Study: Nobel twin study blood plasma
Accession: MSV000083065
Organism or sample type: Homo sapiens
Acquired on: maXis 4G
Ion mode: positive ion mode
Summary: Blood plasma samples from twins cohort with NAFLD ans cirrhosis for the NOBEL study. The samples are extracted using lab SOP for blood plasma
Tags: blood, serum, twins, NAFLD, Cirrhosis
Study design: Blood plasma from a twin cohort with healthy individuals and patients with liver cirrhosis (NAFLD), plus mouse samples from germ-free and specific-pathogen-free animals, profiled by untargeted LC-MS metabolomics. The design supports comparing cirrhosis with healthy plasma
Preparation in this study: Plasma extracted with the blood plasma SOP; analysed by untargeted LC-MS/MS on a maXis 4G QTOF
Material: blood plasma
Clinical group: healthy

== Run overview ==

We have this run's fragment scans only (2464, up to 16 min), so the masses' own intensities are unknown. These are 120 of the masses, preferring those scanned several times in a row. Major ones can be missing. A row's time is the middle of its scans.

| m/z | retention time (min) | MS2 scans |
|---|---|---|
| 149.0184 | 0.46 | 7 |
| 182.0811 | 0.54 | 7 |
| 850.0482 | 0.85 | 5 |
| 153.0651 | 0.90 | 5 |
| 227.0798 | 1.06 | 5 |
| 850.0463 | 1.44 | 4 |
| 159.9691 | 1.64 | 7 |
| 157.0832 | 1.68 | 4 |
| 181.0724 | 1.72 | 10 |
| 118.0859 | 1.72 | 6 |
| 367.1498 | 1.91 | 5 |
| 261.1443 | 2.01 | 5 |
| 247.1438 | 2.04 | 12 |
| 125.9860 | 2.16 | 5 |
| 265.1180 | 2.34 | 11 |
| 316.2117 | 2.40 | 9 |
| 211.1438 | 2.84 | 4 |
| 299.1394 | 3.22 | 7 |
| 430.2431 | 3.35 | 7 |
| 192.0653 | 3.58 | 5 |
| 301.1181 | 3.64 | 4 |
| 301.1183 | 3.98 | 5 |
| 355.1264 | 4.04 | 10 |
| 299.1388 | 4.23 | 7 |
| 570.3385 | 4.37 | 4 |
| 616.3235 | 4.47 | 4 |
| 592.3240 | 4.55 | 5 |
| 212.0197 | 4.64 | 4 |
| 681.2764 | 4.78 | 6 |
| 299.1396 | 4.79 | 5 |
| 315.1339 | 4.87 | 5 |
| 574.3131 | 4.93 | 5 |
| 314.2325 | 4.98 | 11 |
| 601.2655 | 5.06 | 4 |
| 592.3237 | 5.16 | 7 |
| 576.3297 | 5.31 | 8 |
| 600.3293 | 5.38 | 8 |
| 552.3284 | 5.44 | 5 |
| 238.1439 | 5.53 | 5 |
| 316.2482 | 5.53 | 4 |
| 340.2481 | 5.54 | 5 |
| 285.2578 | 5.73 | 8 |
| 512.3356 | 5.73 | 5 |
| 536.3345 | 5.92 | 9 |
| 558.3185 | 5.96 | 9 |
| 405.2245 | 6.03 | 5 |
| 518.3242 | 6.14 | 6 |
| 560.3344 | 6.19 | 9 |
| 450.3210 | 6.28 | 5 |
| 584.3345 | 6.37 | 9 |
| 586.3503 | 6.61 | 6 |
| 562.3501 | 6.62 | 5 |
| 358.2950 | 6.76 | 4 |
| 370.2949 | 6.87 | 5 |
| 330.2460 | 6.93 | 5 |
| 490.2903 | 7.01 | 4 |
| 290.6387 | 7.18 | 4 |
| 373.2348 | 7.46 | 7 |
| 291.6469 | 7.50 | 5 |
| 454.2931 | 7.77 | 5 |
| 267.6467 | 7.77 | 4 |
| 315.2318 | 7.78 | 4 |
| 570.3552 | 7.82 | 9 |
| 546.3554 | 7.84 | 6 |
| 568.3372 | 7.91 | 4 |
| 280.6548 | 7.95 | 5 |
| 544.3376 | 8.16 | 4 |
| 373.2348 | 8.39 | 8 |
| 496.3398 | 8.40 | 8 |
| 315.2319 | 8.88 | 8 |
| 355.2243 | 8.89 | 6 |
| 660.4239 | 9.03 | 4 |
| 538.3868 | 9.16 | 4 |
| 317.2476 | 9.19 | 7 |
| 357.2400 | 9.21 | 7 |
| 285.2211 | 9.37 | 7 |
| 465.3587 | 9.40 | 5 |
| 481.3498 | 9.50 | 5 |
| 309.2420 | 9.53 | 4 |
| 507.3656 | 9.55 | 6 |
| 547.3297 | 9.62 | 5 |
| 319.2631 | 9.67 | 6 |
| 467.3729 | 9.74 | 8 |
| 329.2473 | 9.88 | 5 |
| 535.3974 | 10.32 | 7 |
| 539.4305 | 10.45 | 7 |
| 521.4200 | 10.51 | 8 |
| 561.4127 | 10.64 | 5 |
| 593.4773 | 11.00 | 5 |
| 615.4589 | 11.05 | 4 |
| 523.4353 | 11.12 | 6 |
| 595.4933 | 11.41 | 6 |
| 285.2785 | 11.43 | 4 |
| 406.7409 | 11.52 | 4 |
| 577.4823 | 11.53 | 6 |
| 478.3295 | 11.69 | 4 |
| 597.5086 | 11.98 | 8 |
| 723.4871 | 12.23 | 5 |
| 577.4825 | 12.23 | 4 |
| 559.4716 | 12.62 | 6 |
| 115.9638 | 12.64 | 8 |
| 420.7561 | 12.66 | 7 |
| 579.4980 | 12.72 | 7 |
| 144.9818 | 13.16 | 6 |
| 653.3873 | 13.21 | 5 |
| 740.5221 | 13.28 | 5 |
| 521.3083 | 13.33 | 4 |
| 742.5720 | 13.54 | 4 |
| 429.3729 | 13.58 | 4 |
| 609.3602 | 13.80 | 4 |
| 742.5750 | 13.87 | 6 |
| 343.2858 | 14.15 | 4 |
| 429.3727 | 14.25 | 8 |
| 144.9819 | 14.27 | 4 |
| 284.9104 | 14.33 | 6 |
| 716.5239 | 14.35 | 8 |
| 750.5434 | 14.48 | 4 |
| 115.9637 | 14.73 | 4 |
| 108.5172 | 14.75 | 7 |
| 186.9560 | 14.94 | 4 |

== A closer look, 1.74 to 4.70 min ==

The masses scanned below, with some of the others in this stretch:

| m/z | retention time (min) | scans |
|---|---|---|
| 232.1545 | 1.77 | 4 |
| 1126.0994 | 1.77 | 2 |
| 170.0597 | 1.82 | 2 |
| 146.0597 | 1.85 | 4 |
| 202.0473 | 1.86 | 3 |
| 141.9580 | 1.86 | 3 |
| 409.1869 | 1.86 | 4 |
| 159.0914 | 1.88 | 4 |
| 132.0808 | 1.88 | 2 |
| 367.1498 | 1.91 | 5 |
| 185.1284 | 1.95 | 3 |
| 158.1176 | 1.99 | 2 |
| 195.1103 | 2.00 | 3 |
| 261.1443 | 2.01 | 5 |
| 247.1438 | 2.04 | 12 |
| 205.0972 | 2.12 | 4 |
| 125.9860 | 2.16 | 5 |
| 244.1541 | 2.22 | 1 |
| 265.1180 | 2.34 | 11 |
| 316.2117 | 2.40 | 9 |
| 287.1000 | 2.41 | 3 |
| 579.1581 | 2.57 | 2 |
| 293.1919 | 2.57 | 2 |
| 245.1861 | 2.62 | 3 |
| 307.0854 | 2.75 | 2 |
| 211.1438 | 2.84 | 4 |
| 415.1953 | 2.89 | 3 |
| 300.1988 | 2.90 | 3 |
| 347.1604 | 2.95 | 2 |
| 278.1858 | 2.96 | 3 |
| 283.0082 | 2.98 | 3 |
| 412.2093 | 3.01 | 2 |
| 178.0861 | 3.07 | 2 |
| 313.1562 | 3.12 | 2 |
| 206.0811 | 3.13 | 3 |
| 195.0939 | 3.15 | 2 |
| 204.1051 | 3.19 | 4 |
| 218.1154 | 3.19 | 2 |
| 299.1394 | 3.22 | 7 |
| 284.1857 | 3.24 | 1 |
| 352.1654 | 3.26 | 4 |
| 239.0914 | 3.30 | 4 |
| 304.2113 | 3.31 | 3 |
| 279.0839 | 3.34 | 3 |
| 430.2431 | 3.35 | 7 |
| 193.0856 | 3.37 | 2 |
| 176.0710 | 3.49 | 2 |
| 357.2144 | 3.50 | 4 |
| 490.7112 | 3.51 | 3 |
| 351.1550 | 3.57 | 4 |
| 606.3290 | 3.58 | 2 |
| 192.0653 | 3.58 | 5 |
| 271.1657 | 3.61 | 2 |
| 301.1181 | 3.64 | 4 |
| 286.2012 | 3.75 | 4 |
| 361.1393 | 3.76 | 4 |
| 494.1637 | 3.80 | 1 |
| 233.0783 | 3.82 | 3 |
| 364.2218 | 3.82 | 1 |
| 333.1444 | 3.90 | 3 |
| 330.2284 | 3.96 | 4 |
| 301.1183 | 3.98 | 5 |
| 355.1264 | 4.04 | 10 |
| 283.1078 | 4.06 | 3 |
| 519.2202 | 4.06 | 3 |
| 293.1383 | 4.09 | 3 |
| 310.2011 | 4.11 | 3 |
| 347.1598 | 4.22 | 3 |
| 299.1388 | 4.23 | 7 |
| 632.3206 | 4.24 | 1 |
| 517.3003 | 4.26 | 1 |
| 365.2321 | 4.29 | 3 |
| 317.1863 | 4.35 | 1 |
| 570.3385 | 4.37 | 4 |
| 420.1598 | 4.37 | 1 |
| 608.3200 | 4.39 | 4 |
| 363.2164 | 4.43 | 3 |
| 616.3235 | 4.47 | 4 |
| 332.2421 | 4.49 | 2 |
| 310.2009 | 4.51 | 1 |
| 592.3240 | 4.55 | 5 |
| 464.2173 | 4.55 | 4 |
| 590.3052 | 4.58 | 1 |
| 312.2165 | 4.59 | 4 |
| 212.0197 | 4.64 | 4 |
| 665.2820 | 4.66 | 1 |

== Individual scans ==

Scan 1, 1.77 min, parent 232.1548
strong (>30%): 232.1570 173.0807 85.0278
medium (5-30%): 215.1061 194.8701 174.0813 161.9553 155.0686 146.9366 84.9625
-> Fragment formulas: 173.0807 C8H13O4+, 85.0278 C4H5O2+. Lipid: CAR 4:0 (C11H21NO4, [M+H]+). The spectrum gives chain length, not branching or attachment site.

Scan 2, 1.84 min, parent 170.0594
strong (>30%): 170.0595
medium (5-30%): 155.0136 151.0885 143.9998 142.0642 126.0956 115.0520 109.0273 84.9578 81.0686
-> Losses from the precursor: CO to 142.0642. Composition C11H8NO+; not identified further. A better scan would help confirm this.

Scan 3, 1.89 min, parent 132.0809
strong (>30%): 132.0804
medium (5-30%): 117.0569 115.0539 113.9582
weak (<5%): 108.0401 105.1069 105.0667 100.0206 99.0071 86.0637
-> Composition C9H10N+; not identified further.

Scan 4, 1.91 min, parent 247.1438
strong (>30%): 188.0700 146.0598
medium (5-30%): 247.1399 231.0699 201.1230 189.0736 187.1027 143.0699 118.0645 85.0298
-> Assigned product ions: 188.0700 C11H10NO2+, 146.0598 C9H8NO+, 118.0645 C8H8N+. Composition C14H19N2O2+; not identified further.

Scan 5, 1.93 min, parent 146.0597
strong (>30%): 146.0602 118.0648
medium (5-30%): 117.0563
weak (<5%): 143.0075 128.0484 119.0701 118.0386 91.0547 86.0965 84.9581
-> Assigned product ions: 118.0648 C8H8N+, 91.0547 C7H7+. Composition C9H8NO+; not identified further. May be an in-source fragment.

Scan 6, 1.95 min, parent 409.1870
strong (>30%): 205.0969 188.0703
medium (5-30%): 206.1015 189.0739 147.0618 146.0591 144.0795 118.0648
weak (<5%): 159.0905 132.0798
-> Fragments: 205.0969 C11H13N2O2+, 188.0703 C11H10NO2+, 146.0591 C9H8NO+, 144.0795 C10H10N+, 132.0798 C9H10N+, 118.0648 C8H8N+. Composition C22H25N4O4+; not identified further. Likely class: Indoles and derivatives.

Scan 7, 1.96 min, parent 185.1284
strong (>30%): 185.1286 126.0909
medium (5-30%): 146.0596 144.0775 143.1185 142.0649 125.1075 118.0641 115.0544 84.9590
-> Assigned product ions: 126.0909 C7H12NO+, 125.1075 C7H13N2+, 118.0641 C8H8N+. Likely formula C9H16N2O2 ([M+H]+, ion C9H17N2O2+).
Possible structures for C9H16N2O2 [M+H]+ (probability):
N-[3-(2-oxopyrrolidin-1-yl)propyl]acetamide, CC(=O)NCCCN1CCCC1=O (0.38)
N-(4-acetamidobutyl)prop-2-enamide, C=CC(=O)NCCCCNC(C)=O (in silico) (0.03)
other (0.59)

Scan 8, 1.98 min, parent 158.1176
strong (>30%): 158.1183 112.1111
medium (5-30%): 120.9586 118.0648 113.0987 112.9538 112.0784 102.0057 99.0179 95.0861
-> Assigned product ions: 112.1111 C7H14N+, 95.0861 C7H11+. Composition C8H16NO2+; not identified further. Likely class: Carboxylic acids and derivatives.
Possible structures for C8H15NO2 [M+H]+ (probability):
NC(C(=O)O)C1CCCCC1 (0.11)
other (0.89)

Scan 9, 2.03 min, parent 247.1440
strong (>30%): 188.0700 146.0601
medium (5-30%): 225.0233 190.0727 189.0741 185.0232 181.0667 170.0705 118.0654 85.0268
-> Composition C14H19N2O2+; not identified further.

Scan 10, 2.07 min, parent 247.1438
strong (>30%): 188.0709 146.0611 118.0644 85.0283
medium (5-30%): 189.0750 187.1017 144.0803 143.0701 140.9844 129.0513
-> Assigned product ions: 188.0709 C11H10NO2+, 118.0644 C8H8N+, 85.0283 C4H5O2+. Composition C14H19N2O2+; not identified further.

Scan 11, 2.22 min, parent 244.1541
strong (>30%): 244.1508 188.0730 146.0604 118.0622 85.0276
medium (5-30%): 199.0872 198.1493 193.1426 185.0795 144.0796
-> Losses from the precursor: C3H9N to 185.0795. Fragments: 146.0604 C9H8NO+, 85.0276 C4H5O2+. Tentative composition C12H22NO4+.

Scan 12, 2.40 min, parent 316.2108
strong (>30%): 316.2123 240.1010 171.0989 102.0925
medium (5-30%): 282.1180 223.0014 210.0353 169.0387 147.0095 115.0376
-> Tentative composition C16H30NO5+. A better scan would help confirm this. Some main peaks are unassigned, so the spectrum may be mixed.

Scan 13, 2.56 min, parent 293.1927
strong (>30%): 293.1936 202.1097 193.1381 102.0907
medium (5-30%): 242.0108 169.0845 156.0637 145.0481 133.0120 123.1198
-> Small ions: 102.0907 C5H12NO+. No confident formula. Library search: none.

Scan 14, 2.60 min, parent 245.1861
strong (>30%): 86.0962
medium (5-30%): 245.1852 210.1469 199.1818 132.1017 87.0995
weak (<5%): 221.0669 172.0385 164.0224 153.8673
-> Peaks explained: 132.1017 C6H14NO2+, 86.0962 C5H12N+. Likely formula C12H24N2O3 ([M+H]+, ion C12H25N2O3+). Likely class: Carboxylic acids and derivatives.
Possible structures for C12H24N2O3 [M+H]+ (probability):
Leucylleucine, CC(C)CC(N)C(=O)NC(CC(C)C)C(=O)O (0.35)
H-Leu-Ile-OH, CCC(C)C(NC(=O)C(N)CC(C)C)C(=O)O (0.15)
H-Ile-Leu-OH, CCC(C)C(N)C(=O)NC(CC(C)C)C(=O)O (0.05)
other (0.45)

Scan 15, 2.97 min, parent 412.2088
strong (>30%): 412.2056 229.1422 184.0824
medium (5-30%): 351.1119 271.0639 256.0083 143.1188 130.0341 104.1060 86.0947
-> Tentative composition C17H35NO8P+. A better scan would help confirm this.

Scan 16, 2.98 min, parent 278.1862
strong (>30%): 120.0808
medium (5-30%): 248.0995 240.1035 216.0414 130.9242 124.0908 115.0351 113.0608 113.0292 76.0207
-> Tentative composition C15H24N3O2+.

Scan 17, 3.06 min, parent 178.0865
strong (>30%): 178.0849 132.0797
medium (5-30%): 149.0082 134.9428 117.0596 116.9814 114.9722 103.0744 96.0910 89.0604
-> Composition C10H12NO2+; not identified further.

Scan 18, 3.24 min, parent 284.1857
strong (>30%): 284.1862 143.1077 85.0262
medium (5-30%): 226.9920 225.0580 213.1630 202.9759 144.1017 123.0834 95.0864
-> Tentative composition C15H26NO4+. A better scan would help confirm this. Some main peaks are unassigned, so the spectrum may be mixed.

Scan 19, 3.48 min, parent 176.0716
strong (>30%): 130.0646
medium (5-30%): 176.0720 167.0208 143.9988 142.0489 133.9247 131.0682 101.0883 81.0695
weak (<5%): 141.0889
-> Losses from the precursor: CH2O2 to 130.0646. Small ions: 130.0646 C9H8N+, 81.0695 C6H9+. No confident formula. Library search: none.

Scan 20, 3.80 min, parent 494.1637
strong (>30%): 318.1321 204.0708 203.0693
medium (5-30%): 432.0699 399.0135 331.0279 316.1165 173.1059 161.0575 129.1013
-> Losses from the precursor: C6H8O6 to 318.1321. No confident formula. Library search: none.

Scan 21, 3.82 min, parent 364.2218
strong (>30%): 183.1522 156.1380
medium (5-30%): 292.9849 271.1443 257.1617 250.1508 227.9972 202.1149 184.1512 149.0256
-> Small ions: 156.1380 C9H18NO+. No confident formula. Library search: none.

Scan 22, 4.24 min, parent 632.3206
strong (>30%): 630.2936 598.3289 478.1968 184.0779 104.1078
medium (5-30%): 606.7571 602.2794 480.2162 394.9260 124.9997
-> Tentative composition C30H51NO11P+. A better scan would help confirm this. Some main peaks are unassigned, so the spectrum may be mixed.

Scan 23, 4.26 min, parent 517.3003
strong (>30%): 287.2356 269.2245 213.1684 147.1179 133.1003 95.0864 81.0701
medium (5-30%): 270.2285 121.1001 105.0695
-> Fragment formulas: 287.2356 C20H31O+, 269.2245 C20H29+, 133.1003 C10H13+, 81.0701 C6H9+. Composition C26H45O10+; not identified further.

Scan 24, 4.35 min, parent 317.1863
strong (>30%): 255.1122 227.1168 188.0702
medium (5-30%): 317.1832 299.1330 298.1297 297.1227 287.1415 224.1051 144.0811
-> Tentative composition C18H25N2O3+. A better scan would help confirm this. Some main peaks are unassigned, so the spectrum may be mixed.

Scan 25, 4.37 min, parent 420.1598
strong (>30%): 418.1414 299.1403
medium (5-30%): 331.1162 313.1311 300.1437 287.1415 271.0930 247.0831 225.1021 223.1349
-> Tentative composition C20H26N3O5S+. A better scan would help confirm this.

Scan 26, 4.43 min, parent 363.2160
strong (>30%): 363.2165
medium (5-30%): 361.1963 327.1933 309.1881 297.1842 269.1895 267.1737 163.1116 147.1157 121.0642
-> Fragment formulas: 297.1842 C20H25O2+, 269.1895 C19H25O+, 267.1737 C19H23O+, 163.1116 C11H15O+, 147.1157 C11H15+, 121.0642 C8H9O+. [M+H]+ of C21H30O5: Hydrocortisone, CC12CCC(=O)C=C1CCC1C2C(O)CC2(C)C1CCC2(O)C(=O)CO, or an isomer much like it. Likely class: Steroids and steroid derivatives.
Possible structures for C21H30O5 [M+H]+ (probability):
Hydrocortisone, CC12CCC(=O)C=C1CCC1C2C(O)CC2(C)C1CCC2(O)C(=O)CO (0.43)
CC12CCC(=O)C=C1CCC1(O)C2CCC2(C)C1CCC2(O)C(=O)CO (0.12)
18-hydroxycorticosterone, CC12CCC(=O)C=C1CCC1C2C(O)CC2(CO)C(C(=O)CO)CCC12 (0.10)
CC12CCC(=O)C=C1CCC1C2CCC2(C)C(O)(C(=O)CO)CCC12O (0.07)
CC12CCC(=O)C=C1CCC1C2CCC2(C)C1C(O)CC2(O)C(=O)CO (0.05)
other (0.23)

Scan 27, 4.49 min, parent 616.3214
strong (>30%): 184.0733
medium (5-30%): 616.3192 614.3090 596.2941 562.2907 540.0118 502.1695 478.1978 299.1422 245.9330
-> Tentative composition C28H52NNaO10P+. Another ion of the same compound would help confirm this.

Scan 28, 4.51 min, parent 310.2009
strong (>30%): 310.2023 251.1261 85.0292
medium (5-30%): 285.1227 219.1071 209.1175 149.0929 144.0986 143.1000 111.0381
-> Losses from the precursor: C3H9N to 251.1261. No confident formula. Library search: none.

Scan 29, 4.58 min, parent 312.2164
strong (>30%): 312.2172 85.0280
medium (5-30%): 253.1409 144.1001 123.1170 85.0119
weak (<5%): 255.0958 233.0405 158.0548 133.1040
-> Composition C17H30NO4+; not identified further. Likely class: Fatty Acyls.

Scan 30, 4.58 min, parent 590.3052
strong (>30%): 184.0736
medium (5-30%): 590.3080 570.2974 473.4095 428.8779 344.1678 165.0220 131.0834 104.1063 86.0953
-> Losses from the precursor: HF to 570.2974. Small ions: 104.1063 C5H14NO+. No confident formula. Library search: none.

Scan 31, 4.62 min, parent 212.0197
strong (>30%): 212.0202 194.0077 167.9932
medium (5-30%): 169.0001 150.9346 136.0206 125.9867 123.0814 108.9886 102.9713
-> Losses from the precursor: H2O to 194.0077. Assigned product ions: 194.0077 C9H8NS2+, 167.9932 C7H6NS2+, 136.0206 C7H6NS+. Likely formula C9H9NOS2 ([M+H]+, ion C9H10NOS2+).
Possible structures for C9H9NOS2 [M+H]+ (probability):
2-(1,3-benzothiazol-2-ylsulfanyl)ethanol, OCCSc1nc2ccccc2s1 (0.38)
other (0.62)

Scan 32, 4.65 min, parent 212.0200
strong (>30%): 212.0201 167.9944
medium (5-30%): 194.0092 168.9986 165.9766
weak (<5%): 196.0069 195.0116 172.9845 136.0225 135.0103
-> Losses from the precursor: H2O to 194.0092, C2H6O to 165.9766. Composition C9H10NOS2+; not identified further. A better scan would help confirm this.

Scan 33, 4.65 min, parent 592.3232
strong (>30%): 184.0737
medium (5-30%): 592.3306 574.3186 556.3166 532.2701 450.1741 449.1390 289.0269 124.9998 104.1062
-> Peaks explained: 124.9998 C2H6O4P+, 104.1062 C5H14NO+. Tentative composition C28H51NO10P+.

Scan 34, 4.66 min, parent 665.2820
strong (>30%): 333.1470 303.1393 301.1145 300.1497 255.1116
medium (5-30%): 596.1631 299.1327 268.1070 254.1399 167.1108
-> The ion at 333.1470 would be the monomer if this is a proton-bound dimer. No confident formula. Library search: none.

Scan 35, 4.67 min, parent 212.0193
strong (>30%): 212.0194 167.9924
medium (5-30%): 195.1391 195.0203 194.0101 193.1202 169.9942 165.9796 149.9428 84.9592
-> Tentative composition C9H10NOS2+.
Possible structures for C9H9NOS2 [M+H]+ (probability):
2-(1,3-benzothiazol-2-ylsulfanyl)ethanol, OCCSc1nc2ccccc2s1 (0.38)
other (0.62)

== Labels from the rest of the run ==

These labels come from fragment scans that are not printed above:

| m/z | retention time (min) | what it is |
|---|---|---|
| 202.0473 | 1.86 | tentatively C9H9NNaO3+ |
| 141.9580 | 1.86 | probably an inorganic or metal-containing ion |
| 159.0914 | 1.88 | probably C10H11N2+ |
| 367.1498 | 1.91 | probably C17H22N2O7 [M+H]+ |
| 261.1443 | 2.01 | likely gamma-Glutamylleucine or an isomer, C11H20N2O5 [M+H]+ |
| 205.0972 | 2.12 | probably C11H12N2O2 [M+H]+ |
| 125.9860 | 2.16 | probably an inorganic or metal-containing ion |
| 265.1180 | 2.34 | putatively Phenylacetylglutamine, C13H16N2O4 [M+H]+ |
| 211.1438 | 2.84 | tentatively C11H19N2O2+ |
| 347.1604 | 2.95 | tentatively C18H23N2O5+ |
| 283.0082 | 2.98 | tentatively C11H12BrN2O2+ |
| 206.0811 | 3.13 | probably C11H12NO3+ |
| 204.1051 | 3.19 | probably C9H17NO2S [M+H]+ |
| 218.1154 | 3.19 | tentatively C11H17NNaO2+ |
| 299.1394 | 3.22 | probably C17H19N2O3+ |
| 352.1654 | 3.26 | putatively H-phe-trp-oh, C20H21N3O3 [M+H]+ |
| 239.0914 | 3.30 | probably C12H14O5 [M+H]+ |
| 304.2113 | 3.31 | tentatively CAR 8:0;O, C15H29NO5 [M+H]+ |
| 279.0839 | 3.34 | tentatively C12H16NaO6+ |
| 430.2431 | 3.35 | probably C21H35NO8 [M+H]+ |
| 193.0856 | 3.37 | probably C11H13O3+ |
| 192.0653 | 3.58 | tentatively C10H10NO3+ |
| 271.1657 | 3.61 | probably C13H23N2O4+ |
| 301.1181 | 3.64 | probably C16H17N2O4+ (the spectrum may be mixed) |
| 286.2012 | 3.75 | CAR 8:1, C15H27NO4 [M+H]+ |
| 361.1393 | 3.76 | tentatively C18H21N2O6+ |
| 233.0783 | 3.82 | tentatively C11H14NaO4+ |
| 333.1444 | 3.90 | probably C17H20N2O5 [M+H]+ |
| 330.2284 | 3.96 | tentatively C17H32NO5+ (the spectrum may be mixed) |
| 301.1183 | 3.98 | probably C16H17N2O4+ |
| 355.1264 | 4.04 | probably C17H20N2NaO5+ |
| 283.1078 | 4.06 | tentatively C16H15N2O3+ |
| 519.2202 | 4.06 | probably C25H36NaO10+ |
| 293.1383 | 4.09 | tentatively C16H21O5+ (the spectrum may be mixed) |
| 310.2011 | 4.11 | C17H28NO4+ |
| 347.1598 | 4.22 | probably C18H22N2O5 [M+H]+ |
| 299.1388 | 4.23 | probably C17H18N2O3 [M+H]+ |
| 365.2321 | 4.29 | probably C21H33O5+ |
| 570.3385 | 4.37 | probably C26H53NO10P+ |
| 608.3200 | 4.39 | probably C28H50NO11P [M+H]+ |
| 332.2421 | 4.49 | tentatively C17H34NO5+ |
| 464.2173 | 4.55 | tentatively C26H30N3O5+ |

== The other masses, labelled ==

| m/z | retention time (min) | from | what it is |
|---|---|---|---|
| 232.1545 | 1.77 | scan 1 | CAR 4:0, C11H21NO4 [M+H]+ |
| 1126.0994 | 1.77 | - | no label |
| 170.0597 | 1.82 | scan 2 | probably C11H8NO+ |
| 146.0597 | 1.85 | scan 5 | C9H8NO+ |
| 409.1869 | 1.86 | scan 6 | C22H25N4O4+ |
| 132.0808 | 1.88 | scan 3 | C9H10N+ |
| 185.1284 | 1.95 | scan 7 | probably C9H16N2O2 [M+H]+ |
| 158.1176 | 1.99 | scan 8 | C8H16NO2+ |
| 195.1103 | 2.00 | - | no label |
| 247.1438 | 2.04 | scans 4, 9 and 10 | C14H19N2O2+ |
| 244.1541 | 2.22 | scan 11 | tentatively C12H22NO4+ |
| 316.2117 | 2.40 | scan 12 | tentatively C16H30NO5+ (the spectrum may be mixed) |
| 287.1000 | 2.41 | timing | probably [M+Na]+ of the molecule that gives 265.1180 (putatively Phenylacetylglutamine) |
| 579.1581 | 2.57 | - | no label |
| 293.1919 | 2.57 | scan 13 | no label |
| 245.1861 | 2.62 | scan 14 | probably C12H24N2O3 [M+H]+ |
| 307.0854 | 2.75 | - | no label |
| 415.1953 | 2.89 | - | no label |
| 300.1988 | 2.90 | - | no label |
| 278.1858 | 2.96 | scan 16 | tentatively C15H24N3O2+ |
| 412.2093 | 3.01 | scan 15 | tentatively C17H35NO8P+ |
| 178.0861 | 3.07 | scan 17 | C10H12NO2+ |
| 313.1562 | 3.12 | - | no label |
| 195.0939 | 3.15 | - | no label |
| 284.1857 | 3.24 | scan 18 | tentatively C15H26NO4+ (the spectrum may be mixed) |
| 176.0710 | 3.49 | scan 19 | no label |
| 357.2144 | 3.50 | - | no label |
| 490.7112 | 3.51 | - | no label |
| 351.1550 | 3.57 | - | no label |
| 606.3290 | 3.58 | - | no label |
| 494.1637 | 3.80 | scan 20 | no label |
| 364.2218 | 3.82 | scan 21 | no label |
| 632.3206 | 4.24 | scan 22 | tentatively C30H51NO11P+ (the spectrum may be mixed) |
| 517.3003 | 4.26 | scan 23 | probably C26H45O10+ |
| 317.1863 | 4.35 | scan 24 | tentatively C18H25N2O3+ (the spectrum may be mixed) |
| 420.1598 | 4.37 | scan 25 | tentatively C20H26N3O5S+ |
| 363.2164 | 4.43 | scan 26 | Hydrocortisone or an isomer, C21H30O5 [M+H]+ |
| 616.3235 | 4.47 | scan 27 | tentatively C28H52NNaO10P+ |
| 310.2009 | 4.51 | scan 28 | no label |
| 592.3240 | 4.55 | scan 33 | tentatively C28H51NO10P+ |
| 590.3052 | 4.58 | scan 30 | no label |
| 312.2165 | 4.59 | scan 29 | C17H30NO4+ |
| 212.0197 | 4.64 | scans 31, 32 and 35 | probably C9H9NOS2 [M+H]+ |
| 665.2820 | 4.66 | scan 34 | no label |

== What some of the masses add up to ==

- At 2.34 min, 2 masses probably come from one molecule, putatively Phenylacetylglutamine (C13H16N2O4): 265.1180 [M+H]+ and 287.1000 [M+Na]+.